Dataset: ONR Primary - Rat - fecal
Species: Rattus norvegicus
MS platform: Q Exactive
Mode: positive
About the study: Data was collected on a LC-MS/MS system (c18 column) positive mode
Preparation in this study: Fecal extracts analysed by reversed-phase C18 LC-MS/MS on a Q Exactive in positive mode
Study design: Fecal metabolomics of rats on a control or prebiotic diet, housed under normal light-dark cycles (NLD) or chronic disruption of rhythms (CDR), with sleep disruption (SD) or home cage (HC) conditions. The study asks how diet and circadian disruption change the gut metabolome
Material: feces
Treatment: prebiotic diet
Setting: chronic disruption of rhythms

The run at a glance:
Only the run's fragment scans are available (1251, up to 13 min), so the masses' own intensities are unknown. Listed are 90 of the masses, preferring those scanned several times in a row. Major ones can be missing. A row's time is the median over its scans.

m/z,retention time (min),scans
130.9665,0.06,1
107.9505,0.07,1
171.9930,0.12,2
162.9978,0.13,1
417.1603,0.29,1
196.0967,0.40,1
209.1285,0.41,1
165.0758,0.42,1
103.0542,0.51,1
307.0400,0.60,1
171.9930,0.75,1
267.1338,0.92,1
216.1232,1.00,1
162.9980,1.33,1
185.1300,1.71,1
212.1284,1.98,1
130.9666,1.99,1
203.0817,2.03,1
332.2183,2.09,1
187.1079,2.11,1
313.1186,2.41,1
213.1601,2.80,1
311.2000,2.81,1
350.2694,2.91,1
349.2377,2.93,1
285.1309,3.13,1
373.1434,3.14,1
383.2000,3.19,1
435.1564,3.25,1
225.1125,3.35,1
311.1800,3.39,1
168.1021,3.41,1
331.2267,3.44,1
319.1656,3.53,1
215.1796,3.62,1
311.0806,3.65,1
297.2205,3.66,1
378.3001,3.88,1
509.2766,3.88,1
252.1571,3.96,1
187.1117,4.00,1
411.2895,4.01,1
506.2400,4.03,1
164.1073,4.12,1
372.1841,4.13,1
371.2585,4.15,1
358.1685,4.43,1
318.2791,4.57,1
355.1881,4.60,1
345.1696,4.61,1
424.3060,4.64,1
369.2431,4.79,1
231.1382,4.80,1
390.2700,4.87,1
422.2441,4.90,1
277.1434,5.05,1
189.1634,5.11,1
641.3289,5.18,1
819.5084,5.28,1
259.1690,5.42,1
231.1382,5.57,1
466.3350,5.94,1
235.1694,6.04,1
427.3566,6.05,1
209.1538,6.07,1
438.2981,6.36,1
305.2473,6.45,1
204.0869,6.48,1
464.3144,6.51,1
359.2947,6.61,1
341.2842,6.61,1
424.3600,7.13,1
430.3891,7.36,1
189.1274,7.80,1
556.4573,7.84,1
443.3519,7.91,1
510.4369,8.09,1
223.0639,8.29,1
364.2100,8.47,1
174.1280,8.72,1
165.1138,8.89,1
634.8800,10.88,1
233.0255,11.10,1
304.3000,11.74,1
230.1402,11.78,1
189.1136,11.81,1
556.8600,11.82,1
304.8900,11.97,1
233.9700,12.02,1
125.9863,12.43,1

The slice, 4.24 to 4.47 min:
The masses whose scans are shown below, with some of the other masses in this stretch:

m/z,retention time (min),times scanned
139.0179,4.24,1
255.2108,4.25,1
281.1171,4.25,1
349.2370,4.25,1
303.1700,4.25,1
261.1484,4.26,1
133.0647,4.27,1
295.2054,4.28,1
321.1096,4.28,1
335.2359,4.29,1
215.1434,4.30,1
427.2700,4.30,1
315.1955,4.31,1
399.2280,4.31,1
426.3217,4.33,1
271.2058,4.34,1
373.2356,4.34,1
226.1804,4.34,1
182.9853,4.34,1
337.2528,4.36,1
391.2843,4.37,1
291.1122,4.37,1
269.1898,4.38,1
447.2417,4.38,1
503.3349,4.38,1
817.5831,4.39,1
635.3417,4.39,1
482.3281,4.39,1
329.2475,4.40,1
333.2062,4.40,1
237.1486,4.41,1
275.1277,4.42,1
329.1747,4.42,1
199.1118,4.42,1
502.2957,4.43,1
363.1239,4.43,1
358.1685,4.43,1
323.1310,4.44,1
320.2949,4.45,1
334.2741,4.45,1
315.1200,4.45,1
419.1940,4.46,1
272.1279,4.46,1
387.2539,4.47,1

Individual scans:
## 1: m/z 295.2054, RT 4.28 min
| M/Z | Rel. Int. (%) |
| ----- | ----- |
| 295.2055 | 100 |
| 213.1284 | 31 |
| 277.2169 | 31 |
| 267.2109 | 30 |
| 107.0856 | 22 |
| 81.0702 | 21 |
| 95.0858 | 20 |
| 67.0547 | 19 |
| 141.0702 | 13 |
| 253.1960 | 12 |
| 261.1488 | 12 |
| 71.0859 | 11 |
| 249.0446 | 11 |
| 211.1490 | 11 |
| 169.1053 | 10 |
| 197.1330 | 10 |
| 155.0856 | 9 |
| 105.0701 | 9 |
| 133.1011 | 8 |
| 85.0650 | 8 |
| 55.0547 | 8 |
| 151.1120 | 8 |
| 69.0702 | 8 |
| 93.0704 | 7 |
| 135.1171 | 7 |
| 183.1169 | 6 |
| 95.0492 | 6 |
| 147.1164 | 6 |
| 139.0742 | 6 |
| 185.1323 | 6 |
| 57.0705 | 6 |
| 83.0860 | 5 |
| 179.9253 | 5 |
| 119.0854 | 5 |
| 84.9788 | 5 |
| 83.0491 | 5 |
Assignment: Tentative composition C21H27O+.
Peak assignments: m/z 55.0547 C4H7+; m/z 57.0705 C4H9+; m/z 67.0547 C5H7+; m/z 69.0702 C5H9+; m/z 71.0859 C5H11+; m/z 81.0702 C6H9+; m/z 83.0491 C5H7O+; m/z 83.0860 C6H11+; m/z 85.0650 C5H9O+; m/z 93.0704 C7H9+; m/z 95.0492 C6H7O+; m/z 95.0858 C7H11+; m/z 105.0701 C8H9+; m/z 107.0856 C8H11+; m/z 119.0854 C9H11+; m/z 133.1011 C10H13+; m/z 135.1171 C10H15+; m/z 141.0702 C11H9+; m/z 147.1164 C11H15+; m/z 151.1120 C10H15O+; m/z 155.0856 C12H11+; m/z 183.1169 C14H15+; m/z 185.1323 C14H17+; m/z 197.1330 C15H17+; m/z 211.1490 C16H19+; m/z 213.1284 C15H17O+; m/z 253.1960 C19H25+; m/z 267.2109 C20H27+; m/z 295.2055 precursor

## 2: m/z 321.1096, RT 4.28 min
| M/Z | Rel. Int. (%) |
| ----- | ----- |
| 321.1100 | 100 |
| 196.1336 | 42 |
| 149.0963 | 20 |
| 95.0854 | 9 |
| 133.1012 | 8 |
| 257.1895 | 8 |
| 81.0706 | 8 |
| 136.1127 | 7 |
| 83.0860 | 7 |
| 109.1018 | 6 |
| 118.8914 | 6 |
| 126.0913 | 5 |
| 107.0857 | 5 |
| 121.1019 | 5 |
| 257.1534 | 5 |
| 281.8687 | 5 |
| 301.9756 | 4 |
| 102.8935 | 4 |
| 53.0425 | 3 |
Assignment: Tentative composition C18H18NaO4+. A better scan would help confirm this.

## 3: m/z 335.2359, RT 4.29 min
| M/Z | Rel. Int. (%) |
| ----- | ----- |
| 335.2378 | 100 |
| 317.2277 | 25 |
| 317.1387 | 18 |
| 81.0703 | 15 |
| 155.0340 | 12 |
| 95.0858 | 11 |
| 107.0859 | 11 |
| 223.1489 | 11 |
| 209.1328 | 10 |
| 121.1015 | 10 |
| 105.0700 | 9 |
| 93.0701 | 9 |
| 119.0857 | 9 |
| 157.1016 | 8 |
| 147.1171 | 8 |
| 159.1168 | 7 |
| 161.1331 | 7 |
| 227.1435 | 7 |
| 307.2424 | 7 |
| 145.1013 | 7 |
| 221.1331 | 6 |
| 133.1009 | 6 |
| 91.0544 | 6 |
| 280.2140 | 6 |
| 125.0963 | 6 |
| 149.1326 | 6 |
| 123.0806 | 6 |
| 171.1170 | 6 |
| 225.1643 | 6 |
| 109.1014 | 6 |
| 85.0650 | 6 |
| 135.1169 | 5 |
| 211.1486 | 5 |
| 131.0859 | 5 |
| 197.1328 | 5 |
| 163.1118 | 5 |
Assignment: Ion formula C24H31O+; adduct and structure open. A better scan would help confirm this.
Possible structures for C24H34O3 [M+H-2H2O]+ (probability): 3-Oxo-5beta-chola-7,11-dien-24-oic Acid, CC(CCC(=O)O)C1CCC2C3=CCC4CC(=O)CCC4(C)C3C=CC21C 0.05; CC12CCC(O)CC1=CC(O)C1C2CCC2(C)C(C3=CCCC3)C(=O)CC12 0.05; something else 0.90
Peak assignments: m/z 81.0703 C6H9+; m/z 85.0650 C5H9O+; m/z 91.0544 C7H7+; m/z 93.0701 C7H9+; m/z 95.0858 C7H11+; m/z 105.0700 C8H9+; m/z 107.0859 C8H11+; m/z 109.1014 C8H13+; m/z 119.0857 C9H11+; m/z 121.1015 C9H13+; m/z 123.0806 C8H11O+; m/z 125.0963 C8H13O+; m/z 131.0859 C10H11+; m/z 133.1009 C10H13+; m/z 135.1169 C10H15+; m/z 145.1013 C11H13+; m/z 147.1171 C11H15+; m/z 149.1326 C11H17+; m/z 157.1016 C12H13+; m/z 159.1168 C12H15+; m/z 161.1331 C12H17+; m/z 163.1118 C11H15O+; m/z 171.1170 C13H15+; m/z 197.1328 C15H17+; m/z 209.1328 C16H17+; m/z 211.1486 C16H19+; m/z 221.1331 C17H17+; m/z 223.1489 C17H19+; m/z 225.1643 C17H21+; m/z 227.1435 C16H19O+; m/z 307.2424 C23H31+; m/z 317.2277 C24H29+; m/z 335.2378 precursor

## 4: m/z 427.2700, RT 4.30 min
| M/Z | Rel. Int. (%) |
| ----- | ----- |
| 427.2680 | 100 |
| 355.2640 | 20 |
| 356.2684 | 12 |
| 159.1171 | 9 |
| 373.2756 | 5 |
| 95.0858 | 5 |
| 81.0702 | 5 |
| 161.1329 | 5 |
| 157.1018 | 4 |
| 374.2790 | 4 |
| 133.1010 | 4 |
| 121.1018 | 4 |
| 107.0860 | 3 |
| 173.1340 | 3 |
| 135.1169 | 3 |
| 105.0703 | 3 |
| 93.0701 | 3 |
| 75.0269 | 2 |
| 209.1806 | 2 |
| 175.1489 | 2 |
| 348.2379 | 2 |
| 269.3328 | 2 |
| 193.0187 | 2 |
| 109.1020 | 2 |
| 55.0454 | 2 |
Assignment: Small ions: 161.1329 C12H17+, 159.1171 C12H15+, 157.1018 C12H13+, 135.1169 C10H15+, 133.1010 C10H13+, 121.1018 C9H13+, 109.1020 C8H13+, 107.0860 C8H11+, 105.0703 C8H9+, 95.0858 C7H11+, 93.0701 C7H9+, 81.0702 C6H9+.

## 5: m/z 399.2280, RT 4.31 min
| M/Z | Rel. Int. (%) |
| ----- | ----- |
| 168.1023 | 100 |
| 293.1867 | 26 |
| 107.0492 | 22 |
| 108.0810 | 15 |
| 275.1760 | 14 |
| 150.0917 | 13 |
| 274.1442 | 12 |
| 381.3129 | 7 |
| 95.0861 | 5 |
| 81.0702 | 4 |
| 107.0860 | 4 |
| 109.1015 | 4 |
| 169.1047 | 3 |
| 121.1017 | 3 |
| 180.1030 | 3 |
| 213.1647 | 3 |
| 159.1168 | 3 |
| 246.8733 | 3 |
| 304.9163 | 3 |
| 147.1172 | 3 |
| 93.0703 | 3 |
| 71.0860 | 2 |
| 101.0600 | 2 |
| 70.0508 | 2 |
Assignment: C23H31N2O4+; most likely C23H30N2O4 as [M+H]+. No structure assigned.
Peak assignments: m/z 95.0861 C7H11+; m/z 107.0492 C7H7O+; m/z 108.0810 C7H10N+; m/z 150.0917 C9H12NO+; m/z 168.1023 C9H14NO2+; m/z 274.1442 C16H20NO3+; m/z 275.1760 C16H23N2O2+; m/z 293.1867 C16H25N2O3+

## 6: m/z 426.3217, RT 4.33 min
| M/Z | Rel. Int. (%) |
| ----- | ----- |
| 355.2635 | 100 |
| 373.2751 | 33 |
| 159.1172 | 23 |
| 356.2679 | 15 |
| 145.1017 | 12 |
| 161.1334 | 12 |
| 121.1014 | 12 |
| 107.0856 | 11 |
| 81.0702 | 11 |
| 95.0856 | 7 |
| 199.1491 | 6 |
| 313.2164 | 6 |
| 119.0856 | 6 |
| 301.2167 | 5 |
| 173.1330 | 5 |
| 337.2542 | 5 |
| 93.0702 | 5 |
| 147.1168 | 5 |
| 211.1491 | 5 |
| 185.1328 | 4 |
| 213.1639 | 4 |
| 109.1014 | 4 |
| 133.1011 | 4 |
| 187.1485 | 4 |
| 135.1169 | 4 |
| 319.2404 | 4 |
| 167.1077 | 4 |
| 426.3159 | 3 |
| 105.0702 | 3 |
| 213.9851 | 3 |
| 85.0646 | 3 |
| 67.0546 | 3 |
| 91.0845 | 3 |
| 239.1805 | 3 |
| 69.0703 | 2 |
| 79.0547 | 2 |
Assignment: [M+NH4]+ of C24H40O5, probably Muricholic acid, CC(CCC(=O)O)C1CCC2C3C(O)C(O)C4CC(O)CCC4(C)C3CCC12C.
Possible structures for C24H40O5 [M+NH4]+ (probability): Muricholic acid, CC(CCC(=O)O)C1CCC2C3C(O)C(O)C4CC(O)CCC4(C)C3CCC12C 0.71; CC(CCC(=O)O)C1CCC2C3C(O)CC4CC(O)CCC4(C)C3C(O)CC12C 0.05; something else 0.24
Peak assignments: m/z 81.0702 C6H9+; m/z 93.0702 C7H9+; m/z 95.0856 C7H11+; m/z 107.0856 C8H11+; m/z 109.1014 C8H13+; m/z 119.0856 C9H11+; m/z 121.1014 C9H13+; m/z 133.1011 C10H13+; m/z 145.1017 C11H13+; m/z 147.1168 C11H15+; m/z 159.1172 C12H15+; m/z 161.1334 C12H17+; m/z 173.1330 C13H17+; m/z 185.1328 C14H17+; m/z 199.1491 C15H19+; m/z 211.1491 C16H19+; m/z 213.1639 C16H21+; m/z 313.2164 C21H29O2+; m/z 337.2542 C24H33O+; m/z 355.2635 C24H35O2+; m/z 373.2751 C24H37O3+

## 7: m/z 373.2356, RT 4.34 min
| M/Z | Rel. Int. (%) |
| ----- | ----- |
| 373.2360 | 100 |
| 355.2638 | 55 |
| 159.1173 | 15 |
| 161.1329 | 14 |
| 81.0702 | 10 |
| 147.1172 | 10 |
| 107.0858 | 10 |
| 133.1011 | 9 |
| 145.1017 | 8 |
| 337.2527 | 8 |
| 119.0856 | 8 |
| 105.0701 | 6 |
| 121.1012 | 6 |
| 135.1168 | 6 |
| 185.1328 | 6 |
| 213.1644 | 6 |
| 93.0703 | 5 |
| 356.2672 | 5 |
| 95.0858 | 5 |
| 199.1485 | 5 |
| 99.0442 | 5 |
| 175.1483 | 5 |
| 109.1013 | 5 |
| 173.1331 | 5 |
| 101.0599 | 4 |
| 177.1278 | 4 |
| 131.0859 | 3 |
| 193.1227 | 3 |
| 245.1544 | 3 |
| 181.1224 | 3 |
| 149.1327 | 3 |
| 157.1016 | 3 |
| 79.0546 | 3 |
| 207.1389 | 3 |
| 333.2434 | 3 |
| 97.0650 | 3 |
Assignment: Tentative composition C21H34NaO4+.
Possible structures for C21H34O4 [M+Na]+ (probability): Tetrahydrocorticosterone, CC12CC(O)C3C(CCC4CC(O)CCC43C)C1CCC2C(=O)CO 0.38; something else 0.62
Peak assignments: m/z 79.0546 C6H7+; m/z 81.0702 C6H9+; m/z 93.0703 C7H9+; m/z 95.0858 C7H11+; m/z 97.0650 C6H9O+; m/z 99.0442 C5H7O2+; m/z 101.0599 C5H9O2+; m/z 105.0701 C8H9+; m/z 107.0858 C8H11+; m/z 109.1013 C8H13+; m/z 119.0856 C9H11+; m/z 121.1012 C9H13+; m/z 131.0859 C10H11+; m/z 133.1011 C10H13+; m/z 135.1168 C10H15+; m/z 145.1017 C11H13+; m/z 147.1172 C11H15+; m/z 149.1327 C11H17+; m/z 157.1016 C12H13+; m/z 159.1173 C12H15+; m/z 161.1329 C12H17+; m/z 173.1331 C13H17+; m/z 175.1483 C13H19+; m/z 177.1278 C12H17O+; m/z 181.1224 C11H17O2+; m/z 185.1328 C14H17+; m/z 193.1227 C12H17O2+; m/z 199.1485 C15H19+; m/z 207.1389 C13H19O2+; m/z 213.1644 C16H21+; m/z 245.1544 C16H21O2+; m/z 333.2434 C21H33O3+; m/z 373.2360 precursor

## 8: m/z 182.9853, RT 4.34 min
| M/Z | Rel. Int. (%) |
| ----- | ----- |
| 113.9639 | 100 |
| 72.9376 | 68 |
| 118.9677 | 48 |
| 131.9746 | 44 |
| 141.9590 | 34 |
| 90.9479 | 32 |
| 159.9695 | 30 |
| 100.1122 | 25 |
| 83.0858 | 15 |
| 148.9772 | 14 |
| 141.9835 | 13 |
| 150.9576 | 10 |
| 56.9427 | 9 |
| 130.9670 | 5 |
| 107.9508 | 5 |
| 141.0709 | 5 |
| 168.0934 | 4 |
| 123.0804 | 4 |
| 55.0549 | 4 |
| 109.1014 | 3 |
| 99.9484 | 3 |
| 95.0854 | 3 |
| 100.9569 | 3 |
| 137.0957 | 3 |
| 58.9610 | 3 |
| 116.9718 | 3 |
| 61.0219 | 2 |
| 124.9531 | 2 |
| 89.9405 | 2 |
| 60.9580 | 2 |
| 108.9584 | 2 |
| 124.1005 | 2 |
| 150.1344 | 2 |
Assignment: Reads as inorganic or metal-containing ion.

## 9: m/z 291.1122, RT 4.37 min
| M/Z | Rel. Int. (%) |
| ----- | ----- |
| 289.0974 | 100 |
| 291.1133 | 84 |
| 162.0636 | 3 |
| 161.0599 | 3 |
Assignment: Tentative composition C18H15N2O2+. A better scan would help confirm this.

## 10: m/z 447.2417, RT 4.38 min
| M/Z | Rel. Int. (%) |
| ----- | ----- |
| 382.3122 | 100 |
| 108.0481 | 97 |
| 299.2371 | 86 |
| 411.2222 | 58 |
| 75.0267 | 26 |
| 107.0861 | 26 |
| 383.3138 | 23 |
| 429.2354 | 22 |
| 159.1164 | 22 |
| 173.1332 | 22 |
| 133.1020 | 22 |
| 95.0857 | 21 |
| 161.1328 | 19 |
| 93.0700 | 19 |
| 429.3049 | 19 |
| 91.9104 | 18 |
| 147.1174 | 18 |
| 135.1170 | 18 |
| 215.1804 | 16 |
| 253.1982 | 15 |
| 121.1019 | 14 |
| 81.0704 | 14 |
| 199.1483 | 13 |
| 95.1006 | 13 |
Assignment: Losses from the precursor: 2 H2O to 411.2222. Small ions: 173.1332 C13H17+, 161.1328 C12H17+, 147.1174 C11H15+, 135.1170 C10H15+, 133.1020 C10H13+, 121.1019 C9H13+, 107.0861 C8H11+, 95.0857 C7H11+, 93.0700 C7H9+, 81.0704 C6H9+.

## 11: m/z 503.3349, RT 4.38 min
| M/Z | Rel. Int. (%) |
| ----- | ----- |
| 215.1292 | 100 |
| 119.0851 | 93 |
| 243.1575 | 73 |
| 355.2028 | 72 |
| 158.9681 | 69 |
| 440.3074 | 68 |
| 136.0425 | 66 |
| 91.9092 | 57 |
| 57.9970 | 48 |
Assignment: C28H48NaO6+; most likely C28H48O6 as [M+Na]+. No structure assigned.

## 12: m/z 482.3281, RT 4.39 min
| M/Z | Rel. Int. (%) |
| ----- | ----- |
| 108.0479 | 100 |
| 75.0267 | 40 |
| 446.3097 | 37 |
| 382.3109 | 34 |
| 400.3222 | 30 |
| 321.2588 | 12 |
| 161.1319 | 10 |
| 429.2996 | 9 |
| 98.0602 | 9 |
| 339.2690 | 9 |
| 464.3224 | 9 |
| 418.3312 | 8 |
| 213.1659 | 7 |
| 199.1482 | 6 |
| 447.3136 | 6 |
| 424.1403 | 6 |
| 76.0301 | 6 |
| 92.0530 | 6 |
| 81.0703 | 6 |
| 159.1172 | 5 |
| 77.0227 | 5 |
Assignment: C27H48NO4S+; most likely C27H47NO4S as [M+H]+. No structure assigned. Class: Steroids and steroid derivatives.
Possible structures for C27H47NO4S [M+H]+ (probability): CC(CCC(=O)NCCS(C)=O)C1CCC2C3C(O)CC4CC(O)CCC4(C)C3CCC12C 0.10; CC(CCC(=O)NCCS(C)=O)C1CCC2C3CCC4CC(O)CCC4(C)C3CC(O)C12C 0.08; CSCCNC(=O)CCC(C)C1CCC2C3C(O)CC4CC(O)CCC4(C)C3CC(O)C12C 0.05; CSCCNC(=O)CCC(C)C1CCC2C3C(O)C(O)C4CC(O)CCC4(C)C3CCC12C 0.03; CC(CCC(=O)NCCS(C)=O)C1CCC2C3CC(O)C4CC(O)CCC4(C)C3CCC12C (in silico) 0.03; something else 0.71
Peak assignments: m/z 75.0267 C3H7S+; m/z 77.0227 C2H5O3+; m/z 81.0703 C6H9+; m/z 92.0530 C3H10NS+; m/z 98.0602 C5H8NO+; m/z 108.0479 C3H10NOS+; m/z 159.1172 C12H15+; m/z 161.1319 C12H17+; m/z 199.1482 C15H19+; m/z 321.2588 C24H33+; m/z 339.2690 C24H35O+; m/z 382.3109 C26H40NO+; m/z 400.3222 C26H42NO2+; m/z 418.3312 C26H44NO3+; m/z 446.3097 C27H44NO2S+

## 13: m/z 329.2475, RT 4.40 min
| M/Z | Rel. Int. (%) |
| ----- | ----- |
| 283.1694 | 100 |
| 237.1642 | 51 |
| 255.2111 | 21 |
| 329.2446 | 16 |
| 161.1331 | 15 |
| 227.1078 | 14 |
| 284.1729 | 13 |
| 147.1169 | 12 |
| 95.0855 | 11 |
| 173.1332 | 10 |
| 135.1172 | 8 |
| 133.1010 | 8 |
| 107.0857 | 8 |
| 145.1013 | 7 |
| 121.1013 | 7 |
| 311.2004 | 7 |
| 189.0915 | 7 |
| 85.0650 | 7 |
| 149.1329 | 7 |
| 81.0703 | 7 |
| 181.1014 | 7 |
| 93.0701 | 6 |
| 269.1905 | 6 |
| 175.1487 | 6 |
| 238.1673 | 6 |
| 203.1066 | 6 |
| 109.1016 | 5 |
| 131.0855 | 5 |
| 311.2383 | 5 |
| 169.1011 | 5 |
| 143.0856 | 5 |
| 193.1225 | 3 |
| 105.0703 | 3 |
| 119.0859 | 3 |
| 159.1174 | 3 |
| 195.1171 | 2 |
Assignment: Tentative composition C22H33O2+. This spectrum alone may not be enough to confirm it. Some main peaks are unassigned, so the spectrum may be mixed.

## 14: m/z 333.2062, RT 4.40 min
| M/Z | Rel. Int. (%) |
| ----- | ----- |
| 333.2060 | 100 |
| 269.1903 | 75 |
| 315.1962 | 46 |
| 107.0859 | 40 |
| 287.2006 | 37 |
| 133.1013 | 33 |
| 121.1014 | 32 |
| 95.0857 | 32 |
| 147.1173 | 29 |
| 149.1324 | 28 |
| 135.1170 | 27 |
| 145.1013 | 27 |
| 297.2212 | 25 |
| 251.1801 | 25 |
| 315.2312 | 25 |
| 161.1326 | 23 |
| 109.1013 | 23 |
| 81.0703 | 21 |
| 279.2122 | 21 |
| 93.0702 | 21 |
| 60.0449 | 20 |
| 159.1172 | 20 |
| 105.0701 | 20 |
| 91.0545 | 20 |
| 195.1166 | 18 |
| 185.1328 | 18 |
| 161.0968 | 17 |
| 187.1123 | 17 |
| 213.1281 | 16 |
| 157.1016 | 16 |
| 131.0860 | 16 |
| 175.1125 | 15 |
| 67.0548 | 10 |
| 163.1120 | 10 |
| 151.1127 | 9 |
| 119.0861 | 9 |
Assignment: C20H29O4+; most likely C20H28O4 as [M+H]+. No structure assigned.
Peak assignments: m/z 67.0548 C5H7+; m/z 81.0703 C6H9+; m/z 91.0545 C7H7+; m/z 93.0702 C7H9+; m/z 95.0857 C7H11+; m/z 105.0701 C8H9+; m/z 107.0859 C8H11+; m/z 109.1013 C8H13+; m/z 119.0861 C9H11+; m/z 121.1014 C9H13+; m/z 131.0860 C10H11+; m/z 133.1013 C10H13+; m/z 135.1170 C10H15+; m/z 145.1013 C11H13+; m/z 147.1173 C11H15+; m/z 149.1324 C11H17+; m/z 151.1127 C10H15O+; m/z 157.1016 C12H13+; m/z 159.1172 C12H15+; m/z 161.0968 C11H13O+; m/z 161.1326 C12H17+; m/z 163.1120 C11H15O+; m/z 175.1125 C12H15O+; m/z 185.1328 C14H17+; m/z 187.1123 C13H15O+; m/z 213.1281 C15H17O+; m/z 251.1801 C19H23+; m/z 269.1903 C19H25O+; m/z 287.2006 C19H27O2+; m/z 315.1962 C20H27O3+; m/z 333.2060 precursor

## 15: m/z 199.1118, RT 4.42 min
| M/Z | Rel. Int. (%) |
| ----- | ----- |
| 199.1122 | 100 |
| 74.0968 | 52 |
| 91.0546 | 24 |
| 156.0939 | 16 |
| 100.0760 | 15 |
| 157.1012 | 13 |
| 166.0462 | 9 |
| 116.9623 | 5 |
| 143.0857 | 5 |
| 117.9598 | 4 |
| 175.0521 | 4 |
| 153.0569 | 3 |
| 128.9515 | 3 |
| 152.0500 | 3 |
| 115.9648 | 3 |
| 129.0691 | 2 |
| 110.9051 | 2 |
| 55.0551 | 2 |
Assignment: Ion formula C14H15O+; adduct and structure open. A better scan would help confirm this.

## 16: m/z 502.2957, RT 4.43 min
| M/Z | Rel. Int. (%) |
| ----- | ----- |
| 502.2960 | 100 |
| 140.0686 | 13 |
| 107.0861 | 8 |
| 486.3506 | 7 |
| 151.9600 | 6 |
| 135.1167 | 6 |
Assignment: Tentative composition C27H45NNaO4S+. Another ion of the same compound would help confirm this.
Peak assignments: m/z 107.0861 C8H11+; m/z 135.1167 C10H15+; m/z 140.0686 C5H11NNaO2+; m/z 502.2960 precursor

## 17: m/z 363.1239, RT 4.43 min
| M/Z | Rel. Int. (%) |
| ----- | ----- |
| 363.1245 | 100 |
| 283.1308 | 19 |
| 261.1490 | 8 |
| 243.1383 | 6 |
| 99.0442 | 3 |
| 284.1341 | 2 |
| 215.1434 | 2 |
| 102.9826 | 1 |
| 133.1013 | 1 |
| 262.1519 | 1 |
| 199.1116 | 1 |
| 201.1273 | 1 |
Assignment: C17H24NaO5S+; most likely C17H24O5S as [M+Na]+. No structure assigned. Another ion of the same compound would help confirm this.
Peak assignments: m/z 99.0442 C5H7O2+; m/z 102.9826 CH4NaO2S+; m/z 133.1013 C10H13+; m/z 199.1116 C14H15O+; m/z 215.1434 C15H19O+; m/z 243.1383 C16H19O2+; m/z 261.1490 C16H21O3+; m/z 283.1308 C16H20NaO3+; m/z 363.1245 precursor

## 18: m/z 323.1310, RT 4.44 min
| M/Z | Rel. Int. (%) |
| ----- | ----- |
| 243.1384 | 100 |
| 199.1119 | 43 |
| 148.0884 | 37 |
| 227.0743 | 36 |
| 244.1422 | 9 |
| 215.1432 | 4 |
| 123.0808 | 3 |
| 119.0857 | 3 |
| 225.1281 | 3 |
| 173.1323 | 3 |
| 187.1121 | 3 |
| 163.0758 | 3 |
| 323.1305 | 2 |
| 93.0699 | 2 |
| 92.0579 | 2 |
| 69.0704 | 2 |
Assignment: Ranked ion formulas (unconfirmed): C17H23O4S+ 0.85. Assuming C17H23O4S+: assigned ions: 243.1384 C16H19O2+, 227.0743 C11H15O3S+, 199.1119 C14H15O+.

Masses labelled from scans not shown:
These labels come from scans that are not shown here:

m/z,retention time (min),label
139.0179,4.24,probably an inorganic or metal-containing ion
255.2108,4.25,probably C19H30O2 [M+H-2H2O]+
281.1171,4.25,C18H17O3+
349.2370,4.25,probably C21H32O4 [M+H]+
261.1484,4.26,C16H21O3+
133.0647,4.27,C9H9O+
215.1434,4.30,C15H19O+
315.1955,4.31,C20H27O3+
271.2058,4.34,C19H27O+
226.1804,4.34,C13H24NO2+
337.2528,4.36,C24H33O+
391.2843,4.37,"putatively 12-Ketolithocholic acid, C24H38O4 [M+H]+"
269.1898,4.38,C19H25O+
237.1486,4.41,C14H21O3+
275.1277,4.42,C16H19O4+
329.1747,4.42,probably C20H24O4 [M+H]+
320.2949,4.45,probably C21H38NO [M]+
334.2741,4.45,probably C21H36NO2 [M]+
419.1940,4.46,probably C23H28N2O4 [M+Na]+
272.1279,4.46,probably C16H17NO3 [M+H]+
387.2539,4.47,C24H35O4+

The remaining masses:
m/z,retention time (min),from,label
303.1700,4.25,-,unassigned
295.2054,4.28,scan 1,tentatively C21H27O+
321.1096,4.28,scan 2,tentatively C18H18NaO4+
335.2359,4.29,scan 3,probably C24H31O+
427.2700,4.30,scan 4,unassigned
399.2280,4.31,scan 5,probably C23H30N2O4 [M+H]+
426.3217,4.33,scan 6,"likely Muricholic acid, C24H40O5 [M+NH4]+"
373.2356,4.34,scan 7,tentatively C21H34NaO4+
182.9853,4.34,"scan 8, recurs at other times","probably an inorganic or metal-containing ion (perhaps background, or a peak's tail)"
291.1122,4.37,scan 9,tentatively C18H15N2O2+
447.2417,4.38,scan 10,unassigned
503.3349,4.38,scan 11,probably C28H48O6 [M+Na]+
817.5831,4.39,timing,probably [2M+H]+ of the molecule that gives 426.3217 (likely Muricholic acid)
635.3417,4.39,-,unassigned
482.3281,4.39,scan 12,probably C27H47NO4S [M+H]+
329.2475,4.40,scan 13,tentatively C22H33O2+ (the spectrum may be mixed)
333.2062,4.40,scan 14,probably C20H28O4 [M+H]+
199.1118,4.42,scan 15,probably C14H15O+
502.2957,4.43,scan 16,tentatively C27H45NNaO4S+
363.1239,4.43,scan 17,probably C17H24O5S [M+Na]+
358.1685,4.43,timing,probably [M+NH4]+ of the molecule that gives 363.1239 (C17H24O5S)
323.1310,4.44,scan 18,unassigned
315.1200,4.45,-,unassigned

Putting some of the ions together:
- At 4.33 min, 2 masses probably come from one molecule, likely Muricholic acid (C24H40O5): 426.3217 [M+NH4]+ and 817.5831 [2M+H]+.
- At 4.43 min, 2 masses probably come from one molecule, C17H24O5S: 363.1239 [M+Na]+ and 358.1685 [M+NH4]+.